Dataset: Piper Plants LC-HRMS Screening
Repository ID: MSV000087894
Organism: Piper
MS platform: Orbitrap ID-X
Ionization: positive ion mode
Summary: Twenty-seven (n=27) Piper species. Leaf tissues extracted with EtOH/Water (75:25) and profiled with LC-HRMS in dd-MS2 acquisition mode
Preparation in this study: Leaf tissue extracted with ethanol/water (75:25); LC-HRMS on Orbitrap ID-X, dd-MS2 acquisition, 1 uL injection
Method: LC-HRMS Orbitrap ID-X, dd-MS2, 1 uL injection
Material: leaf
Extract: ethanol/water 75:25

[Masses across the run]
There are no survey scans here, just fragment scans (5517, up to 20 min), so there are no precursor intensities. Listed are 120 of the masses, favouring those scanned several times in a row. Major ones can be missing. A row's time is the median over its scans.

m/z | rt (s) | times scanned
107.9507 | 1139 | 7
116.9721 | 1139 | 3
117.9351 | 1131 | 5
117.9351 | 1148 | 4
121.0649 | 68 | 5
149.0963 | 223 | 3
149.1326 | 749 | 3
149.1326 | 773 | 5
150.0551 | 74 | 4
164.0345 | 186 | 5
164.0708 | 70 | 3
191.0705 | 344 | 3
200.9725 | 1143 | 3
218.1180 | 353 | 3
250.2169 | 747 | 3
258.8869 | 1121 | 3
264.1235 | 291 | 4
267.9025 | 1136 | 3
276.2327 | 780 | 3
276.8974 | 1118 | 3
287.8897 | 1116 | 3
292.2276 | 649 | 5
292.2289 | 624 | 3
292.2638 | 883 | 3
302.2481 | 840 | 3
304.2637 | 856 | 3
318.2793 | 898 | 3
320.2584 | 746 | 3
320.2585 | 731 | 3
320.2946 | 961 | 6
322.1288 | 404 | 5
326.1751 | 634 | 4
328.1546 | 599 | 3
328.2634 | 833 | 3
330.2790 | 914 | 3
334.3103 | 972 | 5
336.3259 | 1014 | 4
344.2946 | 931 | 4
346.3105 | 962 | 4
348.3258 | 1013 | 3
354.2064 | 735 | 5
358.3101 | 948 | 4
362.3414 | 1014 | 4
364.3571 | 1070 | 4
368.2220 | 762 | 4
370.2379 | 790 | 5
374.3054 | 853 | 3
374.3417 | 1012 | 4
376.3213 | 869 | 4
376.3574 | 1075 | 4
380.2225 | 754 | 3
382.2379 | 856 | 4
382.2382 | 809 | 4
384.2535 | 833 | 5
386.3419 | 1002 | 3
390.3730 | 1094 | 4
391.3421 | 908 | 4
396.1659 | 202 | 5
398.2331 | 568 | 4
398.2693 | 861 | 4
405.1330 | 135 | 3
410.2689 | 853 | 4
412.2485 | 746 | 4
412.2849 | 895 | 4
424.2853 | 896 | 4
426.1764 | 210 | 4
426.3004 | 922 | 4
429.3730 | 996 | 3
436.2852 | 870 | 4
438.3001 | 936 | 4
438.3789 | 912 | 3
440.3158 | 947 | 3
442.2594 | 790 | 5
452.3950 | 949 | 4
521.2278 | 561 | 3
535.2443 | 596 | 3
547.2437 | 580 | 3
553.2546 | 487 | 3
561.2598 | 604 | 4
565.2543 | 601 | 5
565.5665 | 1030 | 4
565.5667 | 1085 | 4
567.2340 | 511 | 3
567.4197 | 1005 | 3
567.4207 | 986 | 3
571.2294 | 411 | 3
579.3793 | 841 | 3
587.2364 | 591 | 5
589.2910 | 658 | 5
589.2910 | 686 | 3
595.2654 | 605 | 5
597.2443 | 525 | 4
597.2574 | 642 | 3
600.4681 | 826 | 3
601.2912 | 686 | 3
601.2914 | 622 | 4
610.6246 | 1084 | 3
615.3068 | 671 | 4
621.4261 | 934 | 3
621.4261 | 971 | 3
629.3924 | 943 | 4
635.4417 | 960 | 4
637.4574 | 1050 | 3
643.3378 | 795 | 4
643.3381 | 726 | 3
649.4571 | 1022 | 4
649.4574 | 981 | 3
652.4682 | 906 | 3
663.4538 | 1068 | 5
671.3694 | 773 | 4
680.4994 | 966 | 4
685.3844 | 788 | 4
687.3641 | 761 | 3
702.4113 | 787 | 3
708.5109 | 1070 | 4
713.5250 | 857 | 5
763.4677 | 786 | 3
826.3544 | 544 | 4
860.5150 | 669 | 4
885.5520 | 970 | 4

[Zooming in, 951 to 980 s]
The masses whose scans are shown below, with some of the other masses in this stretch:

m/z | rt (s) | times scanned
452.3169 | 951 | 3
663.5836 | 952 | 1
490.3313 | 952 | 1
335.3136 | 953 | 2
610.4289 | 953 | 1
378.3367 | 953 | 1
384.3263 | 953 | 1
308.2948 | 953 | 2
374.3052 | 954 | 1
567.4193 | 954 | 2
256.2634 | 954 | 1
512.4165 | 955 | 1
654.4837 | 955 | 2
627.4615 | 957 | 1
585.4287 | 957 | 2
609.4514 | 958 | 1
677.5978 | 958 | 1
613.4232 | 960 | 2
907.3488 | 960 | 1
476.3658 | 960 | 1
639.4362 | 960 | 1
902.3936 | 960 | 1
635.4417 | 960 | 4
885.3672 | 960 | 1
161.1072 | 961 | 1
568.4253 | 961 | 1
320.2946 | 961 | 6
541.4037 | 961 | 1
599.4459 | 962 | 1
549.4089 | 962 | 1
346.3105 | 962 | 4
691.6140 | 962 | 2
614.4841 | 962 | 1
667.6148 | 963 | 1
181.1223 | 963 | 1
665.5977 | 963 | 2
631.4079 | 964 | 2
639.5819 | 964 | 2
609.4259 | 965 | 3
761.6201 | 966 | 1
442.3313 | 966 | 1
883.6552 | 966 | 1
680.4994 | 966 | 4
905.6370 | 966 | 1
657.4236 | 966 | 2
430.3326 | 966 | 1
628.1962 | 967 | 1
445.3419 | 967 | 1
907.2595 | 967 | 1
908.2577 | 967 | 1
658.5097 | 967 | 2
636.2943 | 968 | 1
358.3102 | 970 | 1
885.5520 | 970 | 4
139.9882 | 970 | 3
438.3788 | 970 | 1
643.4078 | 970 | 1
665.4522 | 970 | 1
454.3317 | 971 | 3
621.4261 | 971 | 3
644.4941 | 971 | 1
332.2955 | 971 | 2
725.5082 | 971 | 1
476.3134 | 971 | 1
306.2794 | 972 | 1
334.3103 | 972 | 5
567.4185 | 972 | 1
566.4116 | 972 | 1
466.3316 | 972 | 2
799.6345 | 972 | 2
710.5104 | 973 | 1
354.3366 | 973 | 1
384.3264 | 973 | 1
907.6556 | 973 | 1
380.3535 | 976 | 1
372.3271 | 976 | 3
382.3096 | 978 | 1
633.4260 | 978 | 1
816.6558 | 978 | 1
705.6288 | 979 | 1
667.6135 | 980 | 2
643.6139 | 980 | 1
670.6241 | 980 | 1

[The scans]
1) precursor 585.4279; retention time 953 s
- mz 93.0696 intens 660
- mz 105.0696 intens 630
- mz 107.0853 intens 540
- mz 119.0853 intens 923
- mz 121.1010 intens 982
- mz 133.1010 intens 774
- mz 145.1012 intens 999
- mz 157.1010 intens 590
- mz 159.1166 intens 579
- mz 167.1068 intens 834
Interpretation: Formula C40H56O3, ion [M+H]+. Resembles Antheraxanthin (CC(C=CC=C(C)C=CC1=C(C)CC(O)CC1(C)C)=CC=CC=C(C)C=CC=C(C)C=CC12OC1(C)CC(O)CC2(C)C) but not peak for peak; possibly an isomer.
Peak assignments:
  93.0696 C7H9+
  105.0696 C8H9+
  107.0853 C8H11+
  119.0853 C9H11+
  121.1010 C9H13+
  133.1010 C10H13+
  145.1012 C11H13+
  157.1010 C12H13+
  159.1166 C12H15+

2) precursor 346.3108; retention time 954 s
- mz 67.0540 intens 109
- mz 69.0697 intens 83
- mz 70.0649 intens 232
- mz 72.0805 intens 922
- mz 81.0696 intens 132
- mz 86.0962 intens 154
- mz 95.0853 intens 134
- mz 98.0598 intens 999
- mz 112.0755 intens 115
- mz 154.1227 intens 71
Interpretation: Composition C23H40NO+; not identified further.
Peak assignments:
  67.0540 C5H7+
  69.0697 C5H9+
  70.0649 C4H8N+
  72.0805 C4H10N+
  81.0696 C6H9+
  86.0962 C5H12N+
  95.0853 C7H11+
  98.0598 C5H8NO+
  112.0755 C6H10NO+
  154.1227 C9H16NO+ (loss of C14H24)

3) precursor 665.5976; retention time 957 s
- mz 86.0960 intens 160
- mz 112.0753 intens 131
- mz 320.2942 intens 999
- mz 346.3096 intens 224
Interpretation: Candidate ion formulas, none certain: C44H77N2O2+ 0.75. If C44H77N2O2+: fragment formulas: 346.3096 C23H40NO+, 320.2942 C21H38NO+, 112.0753 C6H10NO+, 86.0960 C5H12N+.

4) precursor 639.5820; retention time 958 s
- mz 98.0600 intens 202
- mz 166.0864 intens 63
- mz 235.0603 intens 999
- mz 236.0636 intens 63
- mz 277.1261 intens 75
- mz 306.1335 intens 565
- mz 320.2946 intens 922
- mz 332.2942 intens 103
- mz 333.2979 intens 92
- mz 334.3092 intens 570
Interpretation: Ion formula probably C42H75N2O2+. This ion alone may not settle the call.
Peak assignments:
  98.0600 C5H8NO+
  166.0864 C9H12NO2+
  320.2946 C21H38NO+
  332.2942 C22H38NO+
  334.3092 C22H40NO+

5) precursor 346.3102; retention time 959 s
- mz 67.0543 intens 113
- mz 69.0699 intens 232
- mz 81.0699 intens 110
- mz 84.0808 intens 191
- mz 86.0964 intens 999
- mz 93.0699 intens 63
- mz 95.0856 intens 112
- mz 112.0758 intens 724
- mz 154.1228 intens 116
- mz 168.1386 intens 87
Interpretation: Composition C23H40NO+; not identified further. Class: Piperidines.
Peak assignments:
  67.0543 C5H7+
  69.0699 C5H9+
  81.0699 C6H9+
  84.0808 C5H10N+
  86.0964 C5H12N+
  93.0699 C7H9+
  95.0856 C7H11+
  112.0758 C6H10NO+
  154.1228 C9H16NO+ (loss of C14H24)
  168.1386 C10H18NO+ (loss of C13H22)

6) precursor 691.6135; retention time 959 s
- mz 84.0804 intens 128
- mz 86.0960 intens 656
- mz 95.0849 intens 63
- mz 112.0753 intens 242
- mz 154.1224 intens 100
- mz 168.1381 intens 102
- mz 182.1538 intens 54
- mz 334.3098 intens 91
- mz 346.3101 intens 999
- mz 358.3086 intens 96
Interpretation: Composition C46H79N2O2+; not identified further. Class: Piperidines.
Peak assignments:
  84.0804 C5H10N+
  86.0960 C5H12N+
  95.0849 C7H11+
  112.0753 C6H10NO+
  154.1224 C9H16NO+
  168.1381 C10H18NO+
  182.1538 C11H20NO+
  334.3098 C22H40NO+
  346.3101 C23H40NO+

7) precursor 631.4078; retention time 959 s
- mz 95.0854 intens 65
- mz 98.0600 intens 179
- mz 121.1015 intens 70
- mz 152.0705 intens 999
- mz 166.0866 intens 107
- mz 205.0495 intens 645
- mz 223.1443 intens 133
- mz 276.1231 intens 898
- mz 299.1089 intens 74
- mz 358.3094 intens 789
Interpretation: Ion formula probably C37H56N2NaO5+. This ion alone may not settle the call.
Peak assignments:
  95.0854 C7H11+
  98.0600 C5H8NO+
  121.1015 C9H13+
  152.0705 C8H10NO2+
  166.0866 C9H12NO2+
  205.0495 C11H9O4+
  223.1443 C12H19N2O2+
  276.1231 C15H18NO4+
  358.3094 C24H40NO+

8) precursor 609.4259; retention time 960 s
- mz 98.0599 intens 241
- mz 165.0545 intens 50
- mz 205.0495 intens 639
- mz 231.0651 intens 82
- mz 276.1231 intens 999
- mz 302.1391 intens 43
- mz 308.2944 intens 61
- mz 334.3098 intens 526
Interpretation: Ion formula probably C37H57N2O5+. A better scan would help confirm this.
Peak assignments:
  98.0599 C5H8NO+
  165.0545 C9H9O3+
  205.0495 C11H9O4+
  231.0651 C13H11O4+
  276.1231 C15H18NO4+
  302.1391 C17H20NO4+
  308.2944 C20H38NO+
  334.3098 C22H40NO+

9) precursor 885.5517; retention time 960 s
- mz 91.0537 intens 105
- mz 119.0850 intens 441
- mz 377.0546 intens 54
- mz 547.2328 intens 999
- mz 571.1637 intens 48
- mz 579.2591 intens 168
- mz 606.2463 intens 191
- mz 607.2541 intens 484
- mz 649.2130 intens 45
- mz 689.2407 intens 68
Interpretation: Tentatively Pheophytin-b, C=Cc1c(C)c2cc3nc(c4c5[nH]c(cc6nc(cc1[nH]2)C(C=O)=C6CC)c(C)c5C(=O)C4C(=O)OC)C(CCC(=O)OCC=C(C)CCCC(C)CCCC(C)CCCC(C)C)C3C or a related isomer (C55H72N4O6, [M+H]+). Class: Tetrapyrroles and derivatives.
Peak assignments:
  91.0537 C7H7+
  119.0850 C9H11+
  547.2328 C33H31N4O4+
  579.2591 C34H35N4O5+
  606.2463 C35H34N4O6+•
  607.2541 C35H35N4O6+

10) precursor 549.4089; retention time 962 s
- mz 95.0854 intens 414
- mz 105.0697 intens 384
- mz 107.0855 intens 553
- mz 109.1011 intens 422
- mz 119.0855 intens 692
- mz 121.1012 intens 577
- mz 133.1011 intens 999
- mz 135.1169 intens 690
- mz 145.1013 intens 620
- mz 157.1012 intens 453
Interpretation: Comes out with scan 1, and the two masses fit one molecule, C40H56O3, as [M+H]+ there and [M+H-2H2O]+ here. The ion is then C40H53O+.
Peak assignments:
  95.0854 C7H11+
  105.0697 C8H9+
  107.0855 C8H11+
  109.1011 C8H13+
  119.0855 C9H11+
  121.1012 C9H13+
  133.1011 C10H13+
  135.1169 C10H15+
  145.1013 C11H13+
  157.1012 C12H13+

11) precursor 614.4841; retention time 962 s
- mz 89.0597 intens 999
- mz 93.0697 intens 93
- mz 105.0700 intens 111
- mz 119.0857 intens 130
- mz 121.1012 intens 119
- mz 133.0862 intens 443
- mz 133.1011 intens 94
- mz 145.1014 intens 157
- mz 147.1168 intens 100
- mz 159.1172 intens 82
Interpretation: Ion formula probably C31H68NO10+.
Ranked candidates for C31H64O10 [M+NH4]+:
  CCCCCCCCCCCCCOCCOCCOCCOCCOCCOCCOCCOCCOCCO 19%
  not listed 81%
Peak assignments:
  89.0597 C4H9O2+
  93.0697 C7H9+
  105.0700 C8H9+
  119.0857 C9H11+
  121.1012 C9H13+
  133.0862 C6H13O3+
  133.1011 C10H13+
  145.1014 C11H13+
  147.1168 C11H15+
  159.1172 C12H15+

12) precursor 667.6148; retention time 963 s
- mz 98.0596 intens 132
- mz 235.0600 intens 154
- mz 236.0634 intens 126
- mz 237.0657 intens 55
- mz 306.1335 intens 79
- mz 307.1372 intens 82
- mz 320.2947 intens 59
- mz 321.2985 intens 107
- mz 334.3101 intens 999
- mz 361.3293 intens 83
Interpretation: A weak lead: FA 18:2 amide of pyrrolidine, C22H39NO, [2M+H]+. This ion alone may not settle the call.
Peak assignments:
  98.0596 C5H8NO+
  320.2947 C21H38NO+
  334.3101 C22H40NO+

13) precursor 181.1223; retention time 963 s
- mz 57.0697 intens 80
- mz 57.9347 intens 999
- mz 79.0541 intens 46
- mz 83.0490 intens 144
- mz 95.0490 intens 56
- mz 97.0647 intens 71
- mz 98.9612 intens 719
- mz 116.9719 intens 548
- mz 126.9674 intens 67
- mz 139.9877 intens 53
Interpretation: Ion formula probably C11H17O2+. This spectrum alone may not be enough to confirm it. Some main peaks are unassigned, so the spectrum may be mixed.

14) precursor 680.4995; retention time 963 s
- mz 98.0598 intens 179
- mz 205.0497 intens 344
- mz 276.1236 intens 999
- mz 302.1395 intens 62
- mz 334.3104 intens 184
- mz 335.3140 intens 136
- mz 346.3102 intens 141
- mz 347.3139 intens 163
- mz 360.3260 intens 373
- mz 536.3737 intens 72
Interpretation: Small ions: 98.0598 C5H8NO+. Candidate ion formulas, none certain: C41H66N3O5+ 0.12.

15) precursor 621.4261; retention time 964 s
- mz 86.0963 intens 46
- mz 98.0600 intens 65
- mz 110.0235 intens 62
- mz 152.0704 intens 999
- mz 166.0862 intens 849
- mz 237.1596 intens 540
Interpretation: Small ions: 152.0704 C8H10NO2+, 110.0235 C5H4NO2+, 98.0600 C5H8NO+. Candidate ion formulas, none certain: C38H57N2O5+ 0.47.

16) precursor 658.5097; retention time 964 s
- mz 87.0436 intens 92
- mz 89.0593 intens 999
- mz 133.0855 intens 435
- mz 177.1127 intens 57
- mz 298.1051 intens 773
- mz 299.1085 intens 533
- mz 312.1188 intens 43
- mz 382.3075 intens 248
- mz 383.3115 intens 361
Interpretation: Ion formula probably C33H72NO11+. A better scan would help confirm this.

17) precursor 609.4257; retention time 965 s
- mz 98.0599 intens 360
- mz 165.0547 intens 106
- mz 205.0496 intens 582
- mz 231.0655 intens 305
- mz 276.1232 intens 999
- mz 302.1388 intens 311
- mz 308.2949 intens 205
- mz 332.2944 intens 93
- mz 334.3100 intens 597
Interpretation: Ion formula probably C37H57N2O5+. A better scan would help confirm this.
Peak assignments:
  98.0599 C5H8NO+
  165.0547 C9H9O3+
  205.0496 C11H9O4+
  231.0655 C13H11O4+
  276.1232 C15H18NO4+
  302.1388 C17H20NO4+
  308.2949 C20H38NO+
  332.2944 C22H38NO+
  334.3100 C22H40NO+

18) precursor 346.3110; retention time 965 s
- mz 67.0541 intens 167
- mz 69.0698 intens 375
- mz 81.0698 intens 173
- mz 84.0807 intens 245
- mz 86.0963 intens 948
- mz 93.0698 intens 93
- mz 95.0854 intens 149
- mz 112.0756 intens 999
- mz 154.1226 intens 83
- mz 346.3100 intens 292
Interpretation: Composition C23H40NO+; not identified further.
Peak assignments:
  67.0541 C5H7+
  69.0698 C5H9+
  81.0698 C6H9+
  84.0807 C5H10N+
  86.0963 C5H12N+
  93.0698 C7H9+
  95.0854 C7H11+
  112.0756 C6H10NO+
  154.1226 C9H16NO+ (loss of C14H24)
  346.3100 precursor

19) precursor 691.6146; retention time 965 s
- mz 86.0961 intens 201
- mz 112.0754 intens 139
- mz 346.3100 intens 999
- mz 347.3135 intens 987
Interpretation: Ion formula probably C46H79N2O2+. A better scan would help confirm this.
Peak assignments:
  86.0961 C5H12N+
  112.0754 C6H10NO+
  346.3100 C23H40NO+

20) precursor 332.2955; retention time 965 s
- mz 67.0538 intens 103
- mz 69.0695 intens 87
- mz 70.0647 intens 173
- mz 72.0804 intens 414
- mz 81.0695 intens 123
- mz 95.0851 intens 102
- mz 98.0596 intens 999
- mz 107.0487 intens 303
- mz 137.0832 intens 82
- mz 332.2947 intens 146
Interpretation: Likely formula C22H37NO ([M+H]+, ion C22H38NO+).
Peak assignments:
  67.0538 C5H7+
  69.0695 C5H9+
  70.0647 C4H8N+
  72.0804 C4H10N+
  81.0695 C6H9+
  95.0851 C7H11+
  98.0596 C5H8NO+
  107.0487 C7H7O+
  332.2947 precursor

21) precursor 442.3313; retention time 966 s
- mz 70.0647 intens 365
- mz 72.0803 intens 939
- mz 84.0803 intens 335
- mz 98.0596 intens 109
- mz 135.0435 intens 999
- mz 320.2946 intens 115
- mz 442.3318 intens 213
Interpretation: Likely formula C28H43NO3 ([M+H]+, ion C28H44NO3+).
Ranked candidates for C28H43NO3 [M+H]+:
  O=C(CCCCCCCCCCCCCCC=Cc1ccc2c(c1)OCO2)N1CCCC1 (in silico) 19%
  not listed 81%
Peak assignments:
  70.0647 C4H8N+
  72.0803 C4H10N+
  84.0803 C5H10N+
  98.0596 C5H8NO+
  135.0435 C8H7O2+
  320.2946 C21H38NO+ (loss of C7H6O2)
  442.3318 precursor

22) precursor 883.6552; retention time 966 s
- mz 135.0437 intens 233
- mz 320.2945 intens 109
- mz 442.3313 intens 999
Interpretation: Appears at about the same time as scan 21, and the two masses fit one molecule, C28H43NO3, as [M+H]+ there and [2M+H]+ here. That would make the ion C56H87N2O6+.
Peak assignments:
  135.0437 C8H7O2+
  320.2945 C21H38NO+
  442.3313 C28H44NO3+

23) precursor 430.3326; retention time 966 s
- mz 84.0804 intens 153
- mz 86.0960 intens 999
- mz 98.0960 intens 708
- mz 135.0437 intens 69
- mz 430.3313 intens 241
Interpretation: Likely formula C27H43NO3 ([M+H]+, ion C27H44NO3+).
Ranked candidates for C27H43NO3 [M+H]+:
  O=C(CCCCCCCCCCCCCCc1ccc2c(c1)OCO2)N1CCCCC1 (in silico) 17%
  not listed 83%
Peak assignments:
  84.0804 C5H10N+
  86.0960 C5H12N+
  98.0960 C6H12N+
  135.0437 C8H7O2+
  430.3313 precursor

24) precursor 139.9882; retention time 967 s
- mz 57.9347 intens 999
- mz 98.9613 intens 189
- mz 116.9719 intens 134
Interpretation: Reads as inorganic or metal-containing ion.

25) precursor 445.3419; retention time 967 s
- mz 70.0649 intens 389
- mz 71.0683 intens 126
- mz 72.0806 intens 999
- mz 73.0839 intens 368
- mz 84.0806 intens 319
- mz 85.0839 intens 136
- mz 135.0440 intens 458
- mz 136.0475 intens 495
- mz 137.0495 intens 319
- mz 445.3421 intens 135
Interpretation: Small ions: 84.0806 C5H10N+, 72.0806 C4H10N+, 70.0649 C4H8N+. Often a marker: 84.0806 (lysine or pipecolate immonium), 70.0649 (proline immonium); isomers are possible.

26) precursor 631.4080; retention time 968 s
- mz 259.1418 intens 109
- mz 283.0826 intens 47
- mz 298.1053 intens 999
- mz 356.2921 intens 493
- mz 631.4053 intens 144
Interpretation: Ion formula probably C37H56N2NaO5+. This ion alone may not settle the call.
Peak assignments:
  259.1418 C13H20N2NaO2+
  298.1053 C15H17NNaO4+
  356.2921 C22H39NNaO+
  631.4053 precursor

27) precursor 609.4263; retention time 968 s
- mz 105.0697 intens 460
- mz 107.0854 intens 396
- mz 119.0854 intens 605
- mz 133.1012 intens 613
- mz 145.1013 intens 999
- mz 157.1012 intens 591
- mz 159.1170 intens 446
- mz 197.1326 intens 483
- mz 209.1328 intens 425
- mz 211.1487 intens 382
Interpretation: Ion formula probably C37H57N2O5+. A better scan would help confirm this.
Peak assignments:
  105.0697 C8H9+
  107.0854 C8H11+
  119.0854 C9H11+
  133.1012 C10H13+
  145.1013 C11H13+
  157.1012 C12H13+
  159.1170 C12H15+
  197.1326 C15H17+
  209.1328 C16H17+
  211.1487 C16H19+

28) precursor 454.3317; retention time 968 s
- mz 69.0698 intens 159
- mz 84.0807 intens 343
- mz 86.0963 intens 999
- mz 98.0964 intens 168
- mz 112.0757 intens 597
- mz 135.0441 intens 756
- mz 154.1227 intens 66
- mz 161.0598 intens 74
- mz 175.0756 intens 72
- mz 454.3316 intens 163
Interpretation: Composition C29H44NO3+; not identified further. Class: Benzodioxoles.
Peak assignments:
  69.0698 C5H9+
  84.0807 C5H10N+
  86.0963 C5H12N+
  98.0964 C6H12N+
  112.0757 C6H10NO+
  135.0441 C8H7O2+
  154.1227 C9H16NO+
  161.0598 C10H9O2+
  175.0756 C11H11O2+
  454.3316 precursor

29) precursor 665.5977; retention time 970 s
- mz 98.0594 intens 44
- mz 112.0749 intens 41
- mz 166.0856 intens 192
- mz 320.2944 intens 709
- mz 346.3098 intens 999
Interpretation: Candidate ion formulas, none certain: C44H77N2O2+ 0.69. If C44H77N2O2+: assigned ions: 346.3098 C23H40NO+, 320.2944 C21H38NO+, 166.0856 C9H12NO2+, 112.0749 C6H10NO+, 98.0594 C5H8NO+.

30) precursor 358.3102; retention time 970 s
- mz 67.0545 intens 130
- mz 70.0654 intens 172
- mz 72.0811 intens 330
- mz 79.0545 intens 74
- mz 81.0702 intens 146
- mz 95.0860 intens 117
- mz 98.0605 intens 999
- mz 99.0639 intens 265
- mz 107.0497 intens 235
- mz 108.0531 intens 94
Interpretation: Probably FA 20:4 amide of pyrrolidine, C24H39NO, as [M+H]+.
Peak assignments:
  67.0545 C5H7+
  70.0654 C4H8N+
  72.0811 C4H10N+
  79.0545 C6H7+
  81.0702 C6H9+
  95.0860 C7H11+
  98.0605 C5H8NO+
  107.0497 C7H7O+

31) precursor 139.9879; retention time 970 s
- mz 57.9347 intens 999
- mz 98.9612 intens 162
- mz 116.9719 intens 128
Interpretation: Reads as inorganic or metal-containing ion.

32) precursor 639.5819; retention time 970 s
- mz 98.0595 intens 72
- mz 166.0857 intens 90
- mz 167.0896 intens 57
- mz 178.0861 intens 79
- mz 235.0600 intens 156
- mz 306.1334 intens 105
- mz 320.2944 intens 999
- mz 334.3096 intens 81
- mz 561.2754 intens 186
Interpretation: A weak lead: FA 16:2 amide of piperidine, C21H37NO, [2M+H]+. This ion alone may not settle the call.
Peak assignments:
  98.0595 C5H8NO+
  166.0857 C9H12NO2+
  178.0861 C10H12NO2+
  320.2944 C21H38NO+
  334.3096 C22H40NO+

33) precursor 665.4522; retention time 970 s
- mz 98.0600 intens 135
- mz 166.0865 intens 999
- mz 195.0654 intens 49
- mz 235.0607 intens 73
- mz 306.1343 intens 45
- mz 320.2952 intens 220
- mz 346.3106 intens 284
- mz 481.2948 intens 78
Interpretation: Small ions: 166.0865 C9H12NO2+, 98.0600 C5H8NO+. Candidate ion formulas, none certain: C40H61N2O6+ 0.21.

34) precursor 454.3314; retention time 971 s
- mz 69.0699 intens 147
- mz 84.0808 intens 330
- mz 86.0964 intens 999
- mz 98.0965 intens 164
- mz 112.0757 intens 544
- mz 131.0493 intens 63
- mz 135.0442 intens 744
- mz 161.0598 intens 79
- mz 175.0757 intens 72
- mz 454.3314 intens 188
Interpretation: Composition C29H44NO3+; not identified further.
Peak assignments:
  69.0699 C5H9+
  84.0808 C5H10N+
  86.0964 C5H12N+
  98.0965 C6H12N+
  112.0757 C6H10NO+
  131.0493 C9H7O+
  135.0442 C8H7O2+
  161.0598 C10H9O2+
  175.0757 C11H11O2+
  454.3314 precursor

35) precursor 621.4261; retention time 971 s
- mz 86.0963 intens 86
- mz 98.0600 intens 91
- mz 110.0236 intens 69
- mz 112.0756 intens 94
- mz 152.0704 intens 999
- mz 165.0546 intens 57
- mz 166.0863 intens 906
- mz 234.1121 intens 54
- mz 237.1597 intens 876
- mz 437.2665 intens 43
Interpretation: Small ions: 166.0863 C9H12NO2+, 152.0704 C8H10NO2+, 112.0756 C6H10NO+, 110.0236 C5H4NO2+, 98.0600 C5H8NO+, 86.0963 C5H12N+. Candidate ion formulas, none certain: C38H57N2O5+ 0.30.

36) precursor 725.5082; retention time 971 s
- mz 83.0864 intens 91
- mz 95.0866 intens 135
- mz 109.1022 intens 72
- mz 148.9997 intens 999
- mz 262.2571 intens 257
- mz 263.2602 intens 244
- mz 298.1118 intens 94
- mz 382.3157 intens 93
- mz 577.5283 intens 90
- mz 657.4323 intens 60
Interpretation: Tentatively 1-palmitoyl-2-oleoyl-glycero-3-phosphoethanol, CCCCCCCCC=CCCCCCCCC(=O)OC(COC(=O)CCCCCCCCCCCCCCC)COP(=O)(O)OCC or a related isomer (C39H75O8P, [M+Na]+).
Ranked candidates for C39H75O8P [M+Na]+:
  1-palmitoyl-2-oleoyl-glycero-3-phosphoethanol, CCCCCCCCC=CCCCCCCCC(=O)OC(COC(=O)CCCCCCCCCCCCCCC)COP(=O)(O)OCC 16%
  CCCCCCCCC=CCCCCCCCC(=O)OCC(COP(=O)(O)OCC)OC(=O)CCCCCCCCCCCCCCC 5%
  not listed 79%
Peak assignments:
  83.0864 C6H11+

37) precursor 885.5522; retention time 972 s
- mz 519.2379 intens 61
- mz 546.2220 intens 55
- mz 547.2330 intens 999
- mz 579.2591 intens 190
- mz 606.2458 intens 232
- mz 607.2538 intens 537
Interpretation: Tentatively Pheophytin-b, C=Cc1c(C)c2cc3nc(c4c5[nH]c(cc6nc(cc1[nH]2)C(C=O)=C6CC)c(C)c5C(=O)C4C(=O)OC)C(CCC(=O)OCC=C(C)CCCC(C)CCCC(C)CCCC(C)C)C3C or a related isomer (C55H72N4O6, [M+H]+).
Peak assignments:
  519.2379 C32H31N4O3+
  547.2330 C33H31N4O4+
  579.2591 C34H35N4O5+
  606.2458 C35H34N4O6+•
  607.2538 C35H35N4O6+

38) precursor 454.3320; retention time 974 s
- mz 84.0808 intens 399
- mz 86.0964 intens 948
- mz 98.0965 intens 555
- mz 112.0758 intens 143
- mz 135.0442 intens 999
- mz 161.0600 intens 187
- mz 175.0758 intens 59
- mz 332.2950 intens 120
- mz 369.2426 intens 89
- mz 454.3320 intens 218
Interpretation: Composition C29H44NO3+; not identified further.
Peak assignments:
  84.0808 C5H10N+
  86.0964 C5H12N+
  98.0965 C6H12N+
  112.0758 C6H10NO+
  135.0442 C8H7O2+
  161.0600 C10H9O2+
  175.0758 C11H11O2+
  332.2950 C22H38NO+ (loss of C7H6O2)
  369.2426 C24H33O3+ (loss of C5H11N)
  454.3320 precursor

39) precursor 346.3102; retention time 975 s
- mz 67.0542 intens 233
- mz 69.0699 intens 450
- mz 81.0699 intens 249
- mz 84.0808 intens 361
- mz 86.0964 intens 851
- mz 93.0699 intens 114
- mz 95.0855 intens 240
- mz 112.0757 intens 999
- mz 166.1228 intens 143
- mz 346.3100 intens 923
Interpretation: Likely formula C23H39NO ([M+H]+, ion C23H40NO+). Class: Piperidines.
Peak assignments:
  67.0542 C5H7+
  69.0699 C5H9+
  81.0699 C6H9+
  84.0808 C5H10N+
  86.0964 C5H12N+
  93.0699 C7H9+
  95.0855 C7H11+
  112.0757 C6H10NO+
  166.1228 C10H16NO+ (loss of C13H24)
  346.3100 precursor

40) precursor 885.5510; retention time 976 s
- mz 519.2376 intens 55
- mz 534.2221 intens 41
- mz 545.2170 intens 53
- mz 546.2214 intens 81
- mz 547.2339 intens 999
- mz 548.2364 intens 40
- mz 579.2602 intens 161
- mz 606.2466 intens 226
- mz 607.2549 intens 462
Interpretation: Tentatively Pheophytin-b, C=Cc1c(C)c2cc3nc(c4c5[nH]c(cc6nc(cc1[nH]2)C(C=O)=C6CC)c(C)c5C(=O)C4C(=O)OC)C(CCC(=O)OCC=C(C)CCCC(C)CCCC(C)CCCC(C)C)C3C or a related isomer (C55H72N4O6, [M+H]+). Class: Tetrapyrroles and derivatives.
Peak assignments:
  519.2376 C32H31N4O3+
  545.2170 C33H29N4O4+
  547.2339 C33H31N4O4+
  579.2602 C34H35N4O5+
  606.2466 C35H34N4O6+•
  607.2549 C35H35N4O6+

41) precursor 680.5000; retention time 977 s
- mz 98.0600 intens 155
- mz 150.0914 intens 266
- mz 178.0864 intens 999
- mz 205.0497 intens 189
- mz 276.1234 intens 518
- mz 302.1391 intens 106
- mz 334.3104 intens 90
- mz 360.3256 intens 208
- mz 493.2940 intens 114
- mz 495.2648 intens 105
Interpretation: Small ions: 150.0914 C9H12NO+, 98.0600 C5H8NO+. Candidate ion formulas, none certain: C41H66N3O5+ 0.21.

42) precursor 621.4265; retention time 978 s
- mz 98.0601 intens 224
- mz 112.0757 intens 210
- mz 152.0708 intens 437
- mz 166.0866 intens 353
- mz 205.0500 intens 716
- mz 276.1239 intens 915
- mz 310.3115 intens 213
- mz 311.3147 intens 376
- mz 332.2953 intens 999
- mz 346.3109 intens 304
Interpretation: Small ions: 166.0866 C9H12NO2+, 152.0708 C8H10NO2+, 112.0757 C6H10NO+, 98.0601 C5H8NO+. Candidate ion formulas, none certain: C38H57N2O5+ 0.25.

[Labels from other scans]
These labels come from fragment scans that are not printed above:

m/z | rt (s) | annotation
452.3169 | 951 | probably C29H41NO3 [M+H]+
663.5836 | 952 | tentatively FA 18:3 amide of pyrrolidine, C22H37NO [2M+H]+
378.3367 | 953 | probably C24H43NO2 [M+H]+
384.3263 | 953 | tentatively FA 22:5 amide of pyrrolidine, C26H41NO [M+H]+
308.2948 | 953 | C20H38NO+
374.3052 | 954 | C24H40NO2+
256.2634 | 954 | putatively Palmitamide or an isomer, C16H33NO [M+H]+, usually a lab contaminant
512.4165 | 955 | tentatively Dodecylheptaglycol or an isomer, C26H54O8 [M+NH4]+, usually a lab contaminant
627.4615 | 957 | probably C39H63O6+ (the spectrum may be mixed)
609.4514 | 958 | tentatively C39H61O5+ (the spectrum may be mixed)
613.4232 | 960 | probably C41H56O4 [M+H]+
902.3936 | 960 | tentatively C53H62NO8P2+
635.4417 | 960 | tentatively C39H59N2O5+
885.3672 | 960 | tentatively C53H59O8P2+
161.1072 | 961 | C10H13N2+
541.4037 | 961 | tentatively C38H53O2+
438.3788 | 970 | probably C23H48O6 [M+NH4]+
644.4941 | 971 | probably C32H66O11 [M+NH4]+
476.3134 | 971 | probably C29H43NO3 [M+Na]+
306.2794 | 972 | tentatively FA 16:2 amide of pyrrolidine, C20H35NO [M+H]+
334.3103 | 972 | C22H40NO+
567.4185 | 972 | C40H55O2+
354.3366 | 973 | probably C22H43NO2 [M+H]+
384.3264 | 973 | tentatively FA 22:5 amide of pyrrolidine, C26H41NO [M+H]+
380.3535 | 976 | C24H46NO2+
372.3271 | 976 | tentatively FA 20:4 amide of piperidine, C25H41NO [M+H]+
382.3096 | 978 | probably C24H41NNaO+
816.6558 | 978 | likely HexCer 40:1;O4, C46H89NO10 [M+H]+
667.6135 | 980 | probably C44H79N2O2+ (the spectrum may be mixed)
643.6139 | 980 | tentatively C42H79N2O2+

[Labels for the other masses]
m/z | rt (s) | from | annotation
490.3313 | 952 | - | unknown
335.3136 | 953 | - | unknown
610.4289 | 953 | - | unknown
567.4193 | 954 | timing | probably [M+H-H2O]+ of the molecule that gives 585.4287 (tentatively Antheraxanthin or an isomer)
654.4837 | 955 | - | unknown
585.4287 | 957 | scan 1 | tentatively Antheraxanthin or an isomer, C40H56O3 [M+H]+
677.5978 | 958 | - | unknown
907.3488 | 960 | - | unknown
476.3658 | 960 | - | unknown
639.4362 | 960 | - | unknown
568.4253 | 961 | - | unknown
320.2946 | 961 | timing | probably [M+H]+ of the molecule that gives 639.5819 (tentatively FA 16:2 amide of piperidine)
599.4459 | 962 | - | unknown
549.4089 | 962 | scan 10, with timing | probably [M+H-2H2O]+ of the molecule that gives 585.4287 (tentatively Antheraxanthin or an isomer)
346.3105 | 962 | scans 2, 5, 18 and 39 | probably C23H39NO [M+H]+
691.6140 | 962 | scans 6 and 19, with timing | probably [2M+H]+ of the molecule that gives 346.3105 (C23H39NO)
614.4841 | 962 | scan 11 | tentatively C31H68NO10+
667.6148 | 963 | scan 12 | tentatively FA 18:2 amide of pyrrolidine, C22H39NO [2M+H]+
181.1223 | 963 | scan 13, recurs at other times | tentatively C11H17O2+ (the spectrum may be mixed) (perhaps background, or a peak's tail)
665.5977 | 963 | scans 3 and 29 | unknown
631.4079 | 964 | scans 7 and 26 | tentatively C37H56N2NaO5+
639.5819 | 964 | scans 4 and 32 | tentatively FA 16:2 amide of piperidine, C21H37NO [2M+H]+
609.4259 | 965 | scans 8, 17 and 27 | tentatively C37H57N2O5+
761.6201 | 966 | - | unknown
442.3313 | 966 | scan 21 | probably C28H43NO3 [M+H]+
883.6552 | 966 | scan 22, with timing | probably [2M+H]+ of the molecule that gives 442.3313 (C28H43NO3)
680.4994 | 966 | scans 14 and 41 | unknown
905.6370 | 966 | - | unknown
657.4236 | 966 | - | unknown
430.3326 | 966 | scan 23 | probably C27H43NO3 [M+H]+
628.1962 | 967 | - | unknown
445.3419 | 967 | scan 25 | unknown
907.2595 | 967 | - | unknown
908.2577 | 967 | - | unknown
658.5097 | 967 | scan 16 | tentatively C33H72NO11+
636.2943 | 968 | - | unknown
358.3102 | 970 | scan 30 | likely FA 20:4 amide of pyrrolidine, C24H39NO [M+H]+
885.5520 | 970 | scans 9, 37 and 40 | tentatively Pheophytin-b or an isomer, C55H72N4O6 [M+H]+
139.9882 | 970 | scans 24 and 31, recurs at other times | probably an inorganic or metal-containing ion (perhaps background, or a peak's tail)
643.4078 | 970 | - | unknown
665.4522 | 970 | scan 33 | unknown
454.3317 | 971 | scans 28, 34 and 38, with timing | probably [M+H]+ of the molecule that gives 476.3134 (C29H43NO3)
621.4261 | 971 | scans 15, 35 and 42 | unknown
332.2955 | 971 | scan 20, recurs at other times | probably C22H37NO [M+H]+ (perhaps background, or a peak's tail)
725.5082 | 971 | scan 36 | tentatively 1-palmitoyl-2-oleoyl-glycero-3-phosphoethanol or an isomer, C39H75O8P [M+Na]+
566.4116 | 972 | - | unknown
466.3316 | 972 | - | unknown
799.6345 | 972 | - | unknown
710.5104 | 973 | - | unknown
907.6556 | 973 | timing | probably [2M+H]+ of the molecule that gives 476.3134 (C29H43NO3)
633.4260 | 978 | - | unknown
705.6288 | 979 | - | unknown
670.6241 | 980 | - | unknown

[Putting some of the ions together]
- At 957 s, 3 masses probably come from one molecule, tentatively Antheraxanthin or an isomer (C40H56O3): 585.4287 [M+H]+, 567.4193 [M+H-H2O]+ and 549.4089 [M+H-2H2O]+.
- At 962 s, 2 masses probably come from one molecule, C23H39NO: 346.3105 [M+H]+ and 691.6140 [2M+H]+.
- At 964 s, 2 masses probably come from one molecule, tentatively FA 16:2 amide of piperidine (C21H37NO): 639.5819 [2M+H]+ and 320.2946 [M+H]+.
- At 966 s, 2 masses probably come from one molecule, C28H43NO3: 442.3313 [M+H]+ and 883.6552 [2M+H]+.
- At 971 s, 3 masses probably come from one molecule, C29H43NO3: 476.3134 [M+Na]+, 454.3317 [M+H]+ and 907.6556 [2M+H]+.